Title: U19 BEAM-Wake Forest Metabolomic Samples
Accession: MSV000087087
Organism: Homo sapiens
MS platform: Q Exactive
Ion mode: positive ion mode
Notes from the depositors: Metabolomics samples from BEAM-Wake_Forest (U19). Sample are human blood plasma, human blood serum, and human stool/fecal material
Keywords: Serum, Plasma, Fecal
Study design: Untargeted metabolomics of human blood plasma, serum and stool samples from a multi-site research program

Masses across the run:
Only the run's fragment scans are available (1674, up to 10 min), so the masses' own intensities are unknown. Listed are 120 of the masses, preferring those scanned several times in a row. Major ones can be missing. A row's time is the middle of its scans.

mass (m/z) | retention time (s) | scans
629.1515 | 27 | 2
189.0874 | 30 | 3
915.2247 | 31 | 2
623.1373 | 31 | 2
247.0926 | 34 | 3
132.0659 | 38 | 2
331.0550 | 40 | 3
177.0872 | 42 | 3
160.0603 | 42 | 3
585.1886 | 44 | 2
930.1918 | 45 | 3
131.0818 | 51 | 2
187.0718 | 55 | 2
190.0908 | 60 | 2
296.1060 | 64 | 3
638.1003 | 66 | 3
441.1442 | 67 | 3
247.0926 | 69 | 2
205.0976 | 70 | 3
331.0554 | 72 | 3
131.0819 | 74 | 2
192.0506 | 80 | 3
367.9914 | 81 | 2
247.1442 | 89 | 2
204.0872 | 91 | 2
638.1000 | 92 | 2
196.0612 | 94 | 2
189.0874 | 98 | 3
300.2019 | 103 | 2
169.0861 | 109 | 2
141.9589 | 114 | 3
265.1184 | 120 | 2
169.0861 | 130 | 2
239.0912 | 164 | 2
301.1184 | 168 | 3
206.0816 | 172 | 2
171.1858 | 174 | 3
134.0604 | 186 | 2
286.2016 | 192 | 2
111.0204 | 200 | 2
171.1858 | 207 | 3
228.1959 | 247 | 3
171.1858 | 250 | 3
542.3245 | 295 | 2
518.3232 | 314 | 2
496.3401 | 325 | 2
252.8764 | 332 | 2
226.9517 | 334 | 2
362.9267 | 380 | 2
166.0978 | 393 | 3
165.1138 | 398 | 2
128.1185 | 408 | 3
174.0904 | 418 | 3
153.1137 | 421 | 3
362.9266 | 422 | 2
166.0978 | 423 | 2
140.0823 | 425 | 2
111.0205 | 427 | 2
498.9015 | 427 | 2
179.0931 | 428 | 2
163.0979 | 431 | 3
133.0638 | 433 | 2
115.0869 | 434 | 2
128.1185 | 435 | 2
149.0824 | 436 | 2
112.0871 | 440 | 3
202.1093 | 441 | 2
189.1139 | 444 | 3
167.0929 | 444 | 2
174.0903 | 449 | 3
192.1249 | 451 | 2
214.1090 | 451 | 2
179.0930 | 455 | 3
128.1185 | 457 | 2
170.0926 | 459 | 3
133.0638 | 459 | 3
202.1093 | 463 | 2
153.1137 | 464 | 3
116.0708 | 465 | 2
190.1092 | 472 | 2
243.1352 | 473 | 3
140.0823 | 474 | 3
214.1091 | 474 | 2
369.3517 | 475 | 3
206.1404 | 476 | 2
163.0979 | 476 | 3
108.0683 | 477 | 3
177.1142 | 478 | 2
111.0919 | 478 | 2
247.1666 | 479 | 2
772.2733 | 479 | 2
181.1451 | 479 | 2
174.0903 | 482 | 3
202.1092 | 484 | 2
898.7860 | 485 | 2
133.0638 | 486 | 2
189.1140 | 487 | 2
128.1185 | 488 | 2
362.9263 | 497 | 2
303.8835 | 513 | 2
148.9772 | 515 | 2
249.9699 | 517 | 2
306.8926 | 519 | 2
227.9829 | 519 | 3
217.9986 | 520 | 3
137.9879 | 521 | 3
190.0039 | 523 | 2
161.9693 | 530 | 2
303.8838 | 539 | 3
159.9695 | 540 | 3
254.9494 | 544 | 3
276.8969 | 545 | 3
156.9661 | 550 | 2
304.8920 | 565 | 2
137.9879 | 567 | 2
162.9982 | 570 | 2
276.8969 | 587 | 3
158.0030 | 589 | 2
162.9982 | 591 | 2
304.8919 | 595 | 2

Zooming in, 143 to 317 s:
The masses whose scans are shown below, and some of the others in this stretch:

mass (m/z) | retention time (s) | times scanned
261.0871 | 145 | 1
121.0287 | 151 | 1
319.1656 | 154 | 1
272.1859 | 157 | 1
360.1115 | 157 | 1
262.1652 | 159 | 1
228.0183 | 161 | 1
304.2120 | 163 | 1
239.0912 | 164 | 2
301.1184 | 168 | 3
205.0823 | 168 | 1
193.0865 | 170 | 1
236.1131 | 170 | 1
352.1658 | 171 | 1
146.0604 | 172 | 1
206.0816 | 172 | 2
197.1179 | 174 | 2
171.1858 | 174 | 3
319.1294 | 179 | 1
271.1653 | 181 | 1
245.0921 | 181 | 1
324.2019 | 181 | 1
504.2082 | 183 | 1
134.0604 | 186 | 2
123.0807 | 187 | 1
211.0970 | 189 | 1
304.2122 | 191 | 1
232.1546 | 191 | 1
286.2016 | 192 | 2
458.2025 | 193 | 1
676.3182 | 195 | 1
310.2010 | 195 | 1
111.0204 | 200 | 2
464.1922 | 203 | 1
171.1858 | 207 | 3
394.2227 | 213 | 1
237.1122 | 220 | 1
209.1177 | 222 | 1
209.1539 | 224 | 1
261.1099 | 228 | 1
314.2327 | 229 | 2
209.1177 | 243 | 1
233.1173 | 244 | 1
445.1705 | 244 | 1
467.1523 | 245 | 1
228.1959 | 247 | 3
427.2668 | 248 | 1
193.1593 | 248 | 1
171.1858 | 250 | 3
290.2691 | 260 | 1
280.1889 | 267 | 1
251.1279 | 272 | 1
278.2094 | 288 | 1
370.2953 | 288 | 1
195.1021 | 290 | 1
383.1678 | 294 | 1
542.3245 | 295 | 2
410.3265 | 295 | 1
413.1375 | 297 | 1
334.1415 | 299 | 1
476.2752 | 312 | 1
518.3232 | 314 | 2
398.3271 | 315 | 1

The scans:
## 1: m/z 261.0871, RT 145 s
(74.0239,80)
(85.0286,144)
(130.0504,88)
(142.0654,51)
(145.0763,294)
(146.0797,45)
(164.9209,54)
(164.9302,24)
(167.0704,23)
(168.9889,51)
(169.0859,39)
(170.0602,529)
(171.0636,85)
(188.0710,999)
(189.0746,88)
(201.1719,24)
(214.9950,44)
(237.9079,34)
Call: [M+H]+ of C13H12N2O4, probably O=C(O)C1Cc2c([nH]c3ccccc23)C(C(=O)O)N1. Estimated probability 0.71.
Peaks:
  m/z 74.0239 C2H4NO2+ (C11H9NO2 lost)
  m/z 85.0286 C4H5O2+ (C9H8N2O2 lost)
  m/z 130.0504 C5H8NO3+ (C8H5NO lost)
  m/z 142.0654 C10H8N+ (C3H5NO4 lost)
  m/z 145.0763 C9H9N2+ (C4H4O4 lost)
  m/z 170.0602 C11H8NO+ (C2H5NO3 lost)
  m/z 188.0710 C11H10NO2+ (C2H3NO2 lost)
Structure candidates for C13H12N2O4 [M+H]+, most likely first:
  O=C(O)C1Cc2c([nH]c3ccccc23)C(C(=O)O)N1 (0.71)
  something else (0.29)

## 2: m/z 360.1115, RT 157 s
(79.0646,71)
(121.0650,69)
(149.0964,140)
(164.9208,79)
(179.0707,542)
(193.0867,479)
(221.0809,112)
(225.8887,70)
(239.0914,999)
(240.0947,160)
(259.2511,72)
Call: Ion formula probably C15H22NO7S+. Estimated probability 0.72.
Peaks:
  m/z 121.0650 C8H9O+
  m/z 149.0964 C10H13O+
  m/z 179.0707 C10H11O3+ (C5H11NO4S lost)
  m/z 193.0867 C11H13O3+ (C4H9NO4S lost)
  m/z 221.0809 C12H13O4+ (C3H9NO3S lost)
  m/z 239.0914 C12H15O5+ (C3H7NO2S lost)

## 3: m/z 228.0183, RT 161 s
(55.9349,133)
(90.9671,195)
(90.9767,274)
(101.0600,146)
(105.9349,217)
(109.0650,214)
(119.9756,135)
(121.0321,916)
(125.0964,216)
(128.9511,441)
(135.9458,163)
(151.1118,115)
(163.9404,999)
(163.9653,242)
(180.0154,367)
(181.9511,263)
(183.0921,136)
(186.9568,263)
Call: Precursor loses CH4S to 180.0154.

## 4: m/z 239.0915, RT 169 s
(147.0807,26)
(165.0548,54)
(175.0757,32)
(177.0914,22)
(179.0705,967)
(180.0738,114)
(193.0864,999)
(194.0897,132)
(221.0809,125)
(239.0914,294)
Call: Likely formula C12H14O5 ([M+H]+, ion C12H15O5+). Estimated probability 0.79.
Peaks:
  m/z 165.0548 C9H9O3+ (C3H6O2 lost)
  m/z 179.0705 C10H11O3+ (C2H4O2 lost)
  m/z 193.0864 C11H13O3+ (CH2O2 lost)
  m/z 221.0809 C12H13O4+ (H2O lost)
  m/z 239.0914 C12H15O5+ precursor
Structure candidates for C12H14O5 [M+H]+, most likely first:
  3-carboxy-4-methyl-5-propylene-2-furanpropanoic acid, CC=Cc1oc(CCC(=O)O)c(C(=O)O)c1C (0.40)
  3,4-dimethyl-5-carboxyethyl-2-furanacrylic acid, Cc1c(C=CC(=O)O)oc(CCC(=O)O)c1C (0.05)
  something else (0.55)

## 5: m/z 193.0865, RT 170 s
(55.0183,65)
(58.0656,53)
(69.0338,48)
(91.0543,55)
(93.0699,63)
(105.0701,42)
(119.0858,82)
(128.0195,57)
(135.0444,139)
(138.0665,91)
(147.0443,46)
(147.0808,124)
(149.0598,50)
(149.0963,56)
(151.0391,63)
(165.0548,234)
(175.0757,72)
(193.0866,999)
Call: Composition C11H13O3+; not identified further. Possibly formed in the source. Estimated probability 0.99.
Peaks:
  m/z 55.0183 C3H3O+ (C8H10O2 lost)
  m/z 69.0338 C4H5O+ (C7H8O2 lost)
  m/z 91.0543 C7H7+ (C4H6O3 lost)
  m/z 93.0699 C7H9+ (C4H4O3 lost)
  m/z 105.0701 C8H9+ (C3H4O3 lost)
  m/z 119.0858 C9H11+ (C2H2O3 lost)
  m/z 135.0444 C8H7O2+ (C3H6O lost)
  m/z 147.0443 C9H7O2+ (C2H6O lost)
  m/z 147.0808 C10H11O+ (CH2O2 lost)
  m/z 149.0598 C9H9O2+ (C2H4O lost)
  m/z 149.0963 C10H13O+ (CO2 lost)
  m/z 151.0391 C8H7O3+ (C3H6 lost)
  m/z 165.0548 C9H9O3+ (C2H4 lost)
  m/z 175.0757 C11H11O2+ (H2O lost)
  m/z 193.0866 C11H13O3+ precursor

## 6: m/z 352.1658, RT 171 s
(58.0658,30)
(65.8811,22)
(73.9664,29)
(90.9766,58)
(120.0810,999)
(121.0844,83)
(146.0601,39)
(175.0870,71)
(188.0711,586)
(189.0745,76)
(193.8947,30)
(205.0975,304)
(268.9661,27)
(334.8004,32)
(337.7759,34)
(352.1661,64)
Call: [M+H]+, C20H21N3O3, C(N)(Cc1ccccc1)C(=O)NC(Cc1c[nH]c2ccccc12)C(=O)O, H-phe-trp-oh [level 2].
Peaks:
  m/z 120.0810 C8H10N+ phenylalanine immonium
  m/z 146.0601 C9H8NO+
  m/z 175.0870 C10H11N2O+ (C10H11NO2 lost)
  m/z 188.0711 C11H10NO2+ (C9H12N2O lost)
  m/z 205.0975 C11H13N2O2+ (C9H9NO lost)
  m/z 352.1661 C20H22N3O3+ precursor

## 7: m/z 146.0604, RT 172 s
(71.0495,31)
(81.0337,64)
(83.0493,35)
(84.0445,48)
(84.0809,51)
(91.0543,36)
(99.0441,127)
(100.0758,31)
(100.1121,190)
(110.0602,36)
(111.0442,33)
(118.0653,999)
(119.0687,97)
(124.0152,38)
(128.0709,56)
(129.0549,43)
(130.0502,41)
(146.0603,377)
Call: Composition C9H8NO+; not identified further. Estimated probability 0.95.
Peaks:
  m/z 81.0337 C5H5O+ (C4H3N lost)
  m/z 118.0653 C8H8N+ (CO lost)
  m/z 146.0603 C9H8NO+ precursor

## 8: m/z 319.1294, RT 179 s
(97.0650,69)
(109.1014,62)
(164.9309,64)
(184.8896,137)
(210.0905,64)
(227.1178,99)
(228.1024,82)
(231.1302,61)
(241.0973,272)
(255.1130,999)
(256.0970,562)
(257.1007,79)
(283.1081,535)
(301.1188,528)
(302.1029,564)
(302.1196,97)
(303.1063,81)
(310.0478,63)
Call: Likely formula C16H18N2O5 ([M+H]+, ion C16H19N2O5+). Estimated probability 0.88.
Peaks:
  m/z 97.0650 C6H9O+
  m/z 109.1014 C8H13+
  m/z 227.1178 C14H15N2O+ (C2H4O4 lost)
  m/z 228.1024 C14H14NO2+ (C2H5NO3 lost)
  m/z 241.0973 C14H13N2O2+ (C2H6O3 lost)
  m/z 255.1130 C15H15N2O2+ (CH2O2 + H2O lost)
  m/z 256.0970 C15H14NO3+ (CH5NO2 lost)
  m/z 283.1081 C16H15N2O3+ (2 H2O lost)
  m/z 301.1188 C16H17N2O4+ (H2O lost)
  m/z 302.1029 C16H16NO5+ (NH3 lost)
Structure candidates for C16H18N2O5 [M+H]+, most likely first:
  C=CC1=C(C)C(=O)NC1=CC1(O)NC(=O)C(CCC(=O)O)=C1C (0.16)
  C=CC1=C(C)C(=O)NC1(O)C=C1NC(=O)C(CCC(=O)O)=C1C (0.15)
  C=CC1=C(C)C(O)(C=C2NC(=O)C(CCC(=O)O)=C2C)NC1=O (0.12)
  C=CC1=C(C)C(=CC2(O)NC(=O)C(CCC(=O)O)=C2C)NC1=O (0.12)
  something else (0.45)

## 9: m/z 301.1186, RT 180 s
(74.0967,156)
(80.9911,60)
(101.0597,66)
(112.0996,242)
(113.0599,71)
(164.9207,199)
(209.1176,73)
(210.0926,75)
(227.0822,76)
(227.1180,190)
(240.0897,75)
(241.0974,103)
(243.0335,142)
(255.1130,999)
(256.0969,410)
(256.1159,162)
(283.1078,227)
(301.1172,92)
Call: Composition C16H17N2O4+; not identified further. Estimated probability 1.00.
Peaks:
  m/z 101.0597 C5H9O2+
  m/z 113.0599 C6H9O2+ (C10H8N2O2 lost)
  m/z 210.0926 C14H12NO+ (C2H5NO3 lost)
  m/z 227.0822 C13H11N2O2+ (C3H6O2 lost)
  m/z 227.1180 C14H15N2O+ (C2H2O3 lost)
  m/z 241.0974 C14H13N2O2+ (C2H4O2 lost)
  m/z 255.1130 C15H15N2O2+ (CH2O2 lost)
  m/z 256.0969 C15H14NO3+ (CH3NO lost)
  m/z 283.1078 C16H15N2O3+ (H2O lost)
  m/z 301.1172 C16H17N2O4+ precursor

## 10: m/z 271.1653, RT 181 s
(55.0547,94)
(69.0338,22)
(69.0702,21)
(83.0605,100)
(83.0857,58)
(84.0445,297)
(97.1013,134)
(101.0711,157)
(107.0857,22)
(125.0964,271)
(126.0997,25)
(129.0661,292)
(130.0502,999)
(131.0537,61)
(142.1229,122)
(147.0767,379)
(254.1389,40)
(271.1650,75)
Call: Likely formula C13H22N2O4 ([M+H]+, ion C13H23N2O4+). Estimated probability 0.92. Likely class: Carboxylic acids and derivatives.
Peaks:
  m/z 55.0547 C4H7+
  m/z 83.0605 C4H7N2+ (C9H16O4 lost)
  m/z 83.0857 C6H11+ (C7H12N2O4 lost)
  m/z 84.0445 C4H6NO+ (C9H17NO3 lost)
  m/z 97.1013 C7H13+ (C6H10N2O4 lost)
  m/z 101.0711 C4H9N2O+ (C9H14O3 lost)
  m/z 125.0964 C8H13O+ (C5H10N2O3 lost)
  m/z 129.0661 C5H9N2O2+ (C8H14O2 lost)
  m/z 130.0502 C5H8NO3+ (C8H15NO lost)
  m/z 142.1229 C8H16NO+ (C5H7NO3 lost)
  m/z 147.0767 C5H11N2O3+ (C8H12O lost)
  m/z 271.1650 C13H23N2O4+ precursor

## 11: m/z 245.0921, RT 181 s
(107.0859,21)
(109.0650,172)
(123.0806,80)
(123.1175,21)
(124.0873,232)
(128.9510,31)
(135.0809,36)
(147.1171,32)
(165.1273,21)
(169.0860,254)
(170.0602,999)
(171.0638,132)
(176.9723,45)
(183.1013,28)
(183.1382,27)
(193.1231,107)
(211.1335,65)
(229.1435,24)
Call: Likely formula C13H12N2O3 ([M+H]+, ion C13H13N2O3+). Estimated probability 0.97.
Peaks:
  m/z 109.0650 C7H9O+ (C6H4N2O2 lost)
  m/z 170.0602 C11H8NO+ (C2H5NO2 lost)
Structure candidates for C13H12N2O3 [M+H]+, most likely first:
  Indolyl-3-acryloylglycine, O=C(O)CNC(=O)C=Cc1c[nH]c2ccccc12 (0.18)
  2-[3-(1H-indol-2-yl)prop-2-enoylamino]acetic acid, O=C(O)CNC(=O)C=Cc1cc2ccccc2[nH]1 (0.17)
  something else (0.65)

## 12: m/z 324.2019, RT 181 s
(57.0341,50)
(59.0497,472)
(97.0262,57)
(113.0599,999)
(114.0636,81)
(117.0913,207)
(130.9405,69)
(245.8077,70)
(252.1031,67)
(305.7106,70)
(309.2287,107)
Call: Likely formula C14H26O7 ([M+NH4]+, ion C14H30NO7+). Estimated probability 0.96.
Peaks:
  m/z 57.0341 C3H5O+
  m/z 59.0497 C3H7O+
  m/z 113.0599 C6H9O2+
  m/z 117.0913 C6H13O2+

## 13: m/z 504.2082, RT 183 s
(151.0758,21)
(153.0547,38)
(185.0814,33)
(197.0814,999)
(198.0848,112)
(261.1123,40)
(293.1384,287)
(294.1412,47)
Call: Likely formula C22H30O12 ([M+NH4]+, ion C22H34NO12+). Estimated probability 0.99.
Peaks:
  m/z 197.0814 C10H13O4+
  m/z 293.1384 C16H21O5+

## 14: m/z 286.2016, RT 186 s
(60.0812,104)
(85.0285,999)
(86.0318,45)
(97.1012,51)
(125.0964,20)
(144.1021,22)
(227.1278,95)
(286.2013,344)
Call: Composition C15H28NO4+; not identified further. Estimated probability 1.00.
Peaks:
  m/z 60.0812 C3H10N+
  m/z 85.0285 C4H5O2+
  m/z 97.1012 C7H13+ (C8H15NO4 lost)
  m/z 227.1278 C12H19O4+ (C3H9N lost)
  m/z 286.2013 C15H28NO4+ precursor

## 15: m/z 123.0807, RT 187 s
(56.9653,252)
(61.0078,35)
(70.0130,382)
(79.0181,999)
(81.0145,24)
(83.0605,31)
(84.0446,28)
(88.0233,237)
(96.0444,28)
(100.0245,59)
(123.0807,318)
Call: Likely formula C8H10O ([M+H]+, ion C8H11O+). Estimated probability 0.99.
Peaks:
  m/z 79.0181 C5H3O+ (C3H8 lost)
  m/z 123.0807 C8H11O+ precursor

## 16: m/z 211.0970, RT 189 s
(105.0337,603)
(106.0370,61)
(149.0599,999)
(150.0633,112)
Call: Likely formula C11H14O4 ([M+H]+, ion C11H15O4+). Estimated probability 1.00. Likely class: Benzene and substituted derivatives.
Peaks:
  m/z 105.0337 C7H5O+ (C4H10O3 lost)
  m/z 149.0599 C9H9O2+ (C2H6O2 lost)
Structure candidates for C11H14O4 [M+H]+, most likely first:
  2-(2-Hydroxyethoxy)ethyl benzoate, O=C(OCCOCCO)c1ccccc1 (0.60)
  something else (0.40)

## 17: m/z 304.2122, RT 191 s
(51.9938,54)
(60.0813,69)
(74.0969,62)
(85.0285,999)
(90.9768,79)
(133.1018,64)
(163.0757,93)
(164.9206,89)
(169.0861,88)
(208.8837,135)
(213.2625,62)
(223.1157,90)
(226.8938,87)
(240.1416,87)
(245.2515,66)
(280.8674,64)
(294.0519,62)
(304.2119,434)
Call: Level 3: CAR 8:0;O | C15H29NO5 | [M+H]+.
Peaks:
  m/z 60.0813 C3H10N+
  m/z 74.0969 C4H12N+
  m/z 85.0285 C4H5O2+
  m/z 133.1018 C10H13+
  m/z 163.0757 C10H11O2+
  m/z 304.2119 C15H30NO5+ precursor

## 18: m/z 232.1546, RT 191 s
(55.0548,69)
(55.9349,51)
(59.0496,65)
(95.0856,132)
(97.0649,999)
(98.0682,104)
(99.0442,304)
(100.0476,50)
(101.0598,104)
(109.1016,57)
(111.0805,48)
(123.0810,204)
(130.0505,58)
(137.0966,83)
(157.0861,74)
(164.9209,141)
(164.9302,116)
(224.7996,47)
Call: Likely formula C11H18O4 ([M+NH4]+, ion C11H22NO4+). Estimated probability 0.91.
Peaks:
  m/z 55.0548 C4H7+ (C7H15NO4 lost)
  m/z 59.0496 C3H7O+ (C8H15NO3 lost)
  m/z 95.0856 C7H11+ (C4H11NO4 lost)
  m/z 97.0649 C6H9O+ (C5H13NO3 lost)
  m/z 99.0442 C5H7O2+ (C6H15NO2 lost)
  m/z 101.0598 C5H9O2+ (C6H13NO2 lost)
  m/z 109.1016 C8H13+ (C3H9NO4 lost)
  m/z 111.0805 C7H11O+ (C4H11NO3 lost)
  m/z 123.0810 C8H11O+
  m/z 137.0966 C9H13O+
  m/z 157.0861 C8H13O3+ (C3H9NO lost)

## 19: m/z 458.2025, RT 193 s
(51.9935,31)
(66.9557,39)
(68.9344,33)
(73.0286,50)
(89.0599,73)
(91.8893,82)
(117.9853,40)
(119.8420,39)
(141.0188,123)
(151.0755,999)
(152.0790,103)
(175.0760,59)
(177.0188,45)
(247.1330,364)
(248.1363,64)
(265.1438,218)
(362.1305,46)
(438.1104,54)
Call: Likely formula C21H28O10 ([M+NH4]+, ion C21H32NO10+). Estimated probability 0.96.
Peaks:
  m/z 73.0286 C3H5O2+
  m/z 89.0599 C4H9O2+
  m/z 141.0188 C6H5O4+
  m/z 151.0755 C9H11O2+
  m/z 175.0760 C11H11O2+
  m/z 177.0188 C9H5O4+
  m/z 247.1330 C15H19O3+
  m/z 265.1438 C15H21O4+ (C6H11NO6 lost)
Structure candidates for C21H28O10 [M+NH4]+, most likely first:
  gamma-CEHC glucuronide, Cc1c(OC2OC(C(=O)O)C(O)C(O)C2O)cc2c(c1C)OC(C)(CCC(=O)O)CC2 (0.45)
  something else (0.55)

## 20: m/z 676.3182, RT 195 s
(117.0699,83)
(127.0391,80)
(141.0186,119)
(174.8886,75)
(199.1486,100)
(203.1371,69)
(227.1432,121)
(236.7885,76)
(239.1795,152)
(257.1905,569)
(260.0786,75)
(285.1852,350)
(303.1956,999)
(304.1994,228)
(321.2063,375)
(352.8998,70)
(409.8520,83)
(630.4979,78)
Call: Likely formula C31H46O15 ([M+NH4]+, ion C31H50NO15+). Estimated probability 0.96.
Peaks:
  m/z 117.0699 C9H9+
  m/z 127.0391 C6H7O3+
  m/z 141.0186 C6H5O4+
  m/z 199.1486 C15H19+
  m/z 227.1432 C16H19O+
  m/z 239.1795 C18H23+
  m/z 257.1905 C18H25O+
  m/z 285.1852 C19H25O2+
  m/z 303.1956 C19H27O3+
  m/z 321.2063 C19H29O4+

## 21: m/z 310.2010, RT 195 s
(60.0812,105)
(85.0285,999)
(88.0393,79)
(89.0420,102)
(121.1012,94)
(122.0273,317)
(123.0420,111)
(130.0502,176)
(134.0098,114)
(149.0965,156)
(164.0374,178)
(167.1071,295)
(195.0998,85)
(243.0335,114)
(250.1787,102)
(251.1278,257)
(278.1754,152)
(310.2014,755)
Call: Level 3: CAR 10:3 | C17H27NO4 | [M+H]+. Double-bond position and branching are not determined.
Peaks:
  m/z 60.0812 C3H10N+
  m/z 85.0285 C4H5O2+
  m/z 88.0393 C3H6NO2+
  m/z 121.1012 C9H13+ (C8H15NO4 lost)
  m/z 130.0502 C5H8NO3+ (C12H20O lost)
  m/z 149.0965 C10H13O+ (C7H15NO3 lost)
  m/z 167.1071 C10H15O2+ (C7H13NO2 lost)
  m/z 251.1278 C14H19O4+ (C3H9N lost)
  m/z 278.1754 C16H24NO3+ (CH4O lost)
  m/z 310.2014 C17H28NO4+ precursor

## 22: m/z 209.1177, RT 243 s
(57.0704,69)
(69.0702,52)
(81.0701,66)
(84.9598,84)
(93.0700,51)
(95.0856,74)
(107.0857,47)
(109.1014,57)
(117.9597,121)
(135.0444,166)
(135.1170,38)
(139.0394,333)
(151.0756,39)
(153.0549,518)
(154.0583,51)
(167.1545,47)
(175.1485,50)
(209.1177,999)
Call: Composition C12H17O3+; not identified further. A better scan would help confirm this. Estimated probability 0.92.
Peaks:
  m/z 57.0704 C4H9+ (C8H8O3 lost)
  m/z 69.0702 C5H9+ (C7H8O3 lost)
  m/z 81.0701 C6H9+ (C6H8O3 lost)
  m/z 93.0700 C7H9+ (C5H8O3 lost)
  m/z 95.0856 C7H11+ (C5H6O3 lost)
  m/z 107.0857 C8H11+ (C4H6O3 lost)
  m/z 109.1014 C8H13+ (C4H4O3 lost)
  m/z 135.0444 C8H7O2+ (C4H10O lost)
  m/z 135.1170 C10H15+ (C2H2O3 lost)
  m/z 139.0394 C7H7O3+ (C5H10 lost)
  m/z 151.0756 C9H11O2+ (C3H6O lost)
  m/z 153.0549 C8H9O3+ (C4H8 lost)
  m/z 209.1177 C12H17O3+ precursor

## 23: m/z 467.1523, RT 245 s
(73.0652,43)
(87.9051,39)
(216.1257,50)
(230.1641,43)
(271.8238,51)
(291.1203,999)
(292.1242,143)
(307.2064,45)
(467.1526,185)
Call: Ion formula probably C20H28NaO11+. Estimated probability 0.75.
Peaks:
  m/z 73.0652 C4H9O+
  m/z 291.1203 C14H20NaO5+ (C6H8O6 lost)
  m/z 467.1526 C20H28NaO11+ precursor

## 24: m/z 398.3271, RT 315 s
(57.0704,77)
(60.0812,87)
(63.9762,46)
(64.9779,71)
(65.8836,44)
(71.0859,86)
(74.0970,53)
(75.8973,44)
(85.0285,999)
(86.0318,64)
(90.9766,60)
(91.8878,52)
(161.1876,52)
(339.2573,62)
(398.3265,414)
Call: Likely the lipid CAR 16:1 (C23H44NO4, [M]+). A better scan would help confirm this. Estimated probability 0.78.
Peaks:
  m/z 57.0704 C4H9+
  m/z 60.0812 C3H10N+
  m/z 71.0859 C5H11+
  m/z 74.0970 C4H12N+
  m/z 85.0285 C4H5O2+
  m/z 398.3265 C23H44NO4+ precursor

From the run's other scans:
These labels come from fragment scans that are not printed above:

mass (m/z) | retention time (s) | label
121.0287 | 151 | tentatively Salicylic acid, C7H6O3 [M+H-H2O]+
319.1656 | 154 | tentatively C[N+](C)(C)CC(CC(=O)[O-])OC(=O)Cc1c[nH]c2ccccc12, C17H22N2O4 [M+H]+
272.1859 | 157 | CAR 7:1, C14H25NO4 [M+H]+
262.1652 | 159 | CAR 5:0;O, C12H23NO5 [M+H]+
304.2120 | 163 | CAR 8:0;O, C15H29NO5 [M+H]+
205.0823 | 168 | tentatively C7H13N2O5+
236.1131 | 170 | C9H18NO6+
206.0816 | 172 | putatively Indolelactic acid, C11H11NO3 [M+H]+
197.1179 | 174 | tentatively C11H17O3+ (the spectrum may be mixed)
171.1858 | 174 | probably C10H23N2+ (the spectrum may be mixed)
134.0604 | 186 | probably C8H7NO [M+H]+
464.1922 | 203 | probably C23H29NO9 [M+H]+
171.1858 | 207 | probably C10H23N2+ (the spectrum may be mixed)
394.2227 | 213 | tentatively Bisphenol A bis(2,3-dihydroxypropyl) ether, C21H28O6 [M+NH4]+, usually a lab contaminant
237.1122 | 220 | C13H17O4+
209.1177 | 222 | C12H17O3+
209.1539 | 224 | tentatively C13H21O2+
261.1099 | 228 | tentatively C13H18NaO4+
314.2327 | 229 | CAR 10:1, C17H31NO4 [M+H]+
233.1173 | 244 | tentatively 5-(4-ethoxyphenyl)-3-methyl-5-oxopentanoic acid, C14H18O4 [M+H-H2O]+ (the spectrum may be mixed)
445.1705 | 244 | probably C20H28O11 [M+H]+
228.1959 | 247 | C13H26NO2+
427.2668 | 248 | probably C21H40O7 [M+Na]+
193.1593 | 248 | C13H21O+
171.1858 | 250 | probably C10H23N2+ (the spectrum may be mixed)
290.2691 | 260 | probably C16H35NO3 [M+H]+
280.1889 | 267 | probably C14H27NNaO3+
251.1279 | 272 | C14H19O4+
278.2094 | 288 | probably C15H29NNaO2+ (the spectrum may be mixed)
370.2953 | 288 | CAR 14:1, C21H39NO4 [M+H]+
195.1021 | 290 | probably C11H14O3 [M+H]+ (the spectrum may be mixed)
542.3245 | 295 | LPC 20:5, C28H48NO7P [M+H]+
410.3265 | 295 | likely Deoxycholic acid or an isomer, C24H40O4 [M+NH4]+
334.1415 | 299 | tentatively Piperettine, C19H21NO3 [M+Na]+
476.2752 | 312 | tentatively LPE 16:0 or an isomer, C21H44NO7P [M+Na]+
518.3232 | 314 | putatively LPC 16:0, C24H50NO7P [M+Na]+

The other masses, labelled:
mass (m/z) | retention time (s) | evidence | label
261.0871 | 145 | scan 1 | likely O=C(O)C1Cc2c([nH]c3ccccc23)C(C(=O)O)N1, C13H12N2O4 [M+H]+
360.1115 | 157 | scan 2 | tentatively C15H22NO7S+
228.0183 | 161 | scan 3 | unlabelled
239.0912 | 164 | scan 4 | probably C12H14O5 [M+H]+
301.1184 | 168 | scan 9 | C16H17N2O4+
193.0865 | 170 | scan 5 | C11H13O3+
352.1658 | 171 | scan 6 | putatively H-phe-trp-oh, C20H21N3O3 [M+H]+
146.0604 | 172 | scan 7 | C9H8NO+
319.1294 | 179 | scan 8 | probably C16H18N2O5 [M+H]+
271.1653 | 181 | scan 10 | probably C13H22N2O4 [M+H]+
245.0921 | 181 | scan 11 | probably C13H12N2O3 [M+H]+
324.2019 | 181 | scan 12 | probably C14H26O7 [M+NH4]+
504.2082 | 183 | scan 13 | probably C22H30O12 [M+NH4]+
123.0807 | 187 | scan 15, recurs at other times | probably C8H10O [M+H]+ (perhaps background, or a peak's tail)
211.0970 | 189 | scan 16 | probably C11H14O4 [M+H]+
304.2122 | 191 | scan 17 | CAR 8:0;O, C15H29NO5 [M+H]+
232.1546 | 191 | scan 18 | probably C11H18O4 [M+NH4]+
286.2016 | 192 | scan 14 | C15H28NO4+
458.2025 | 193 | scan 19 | probably C21H28O10 [M+NH4]+
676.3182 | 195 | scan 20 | probably C31H46O15 [M+NH4]+
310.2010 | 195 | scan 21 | CAR 10:3, C17H27NO4 [M+H]+
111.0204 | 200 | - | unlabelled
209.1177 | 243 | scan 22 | probably C12H17O3+
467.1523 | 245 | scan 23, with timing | probably [M+Na]+ of the molecule that gives 445.1705 (C20H28O11)
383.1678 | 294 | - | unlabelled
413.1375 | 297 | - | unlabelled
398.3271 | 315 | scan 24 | likely CAR 16:1, C23H44NO4 [M]+

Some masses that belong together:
- At 244 s, 2 masses probably come from one molecule, C20H28O11: 445.1705 [M+H]+ and 467.1523 [M+Na]+.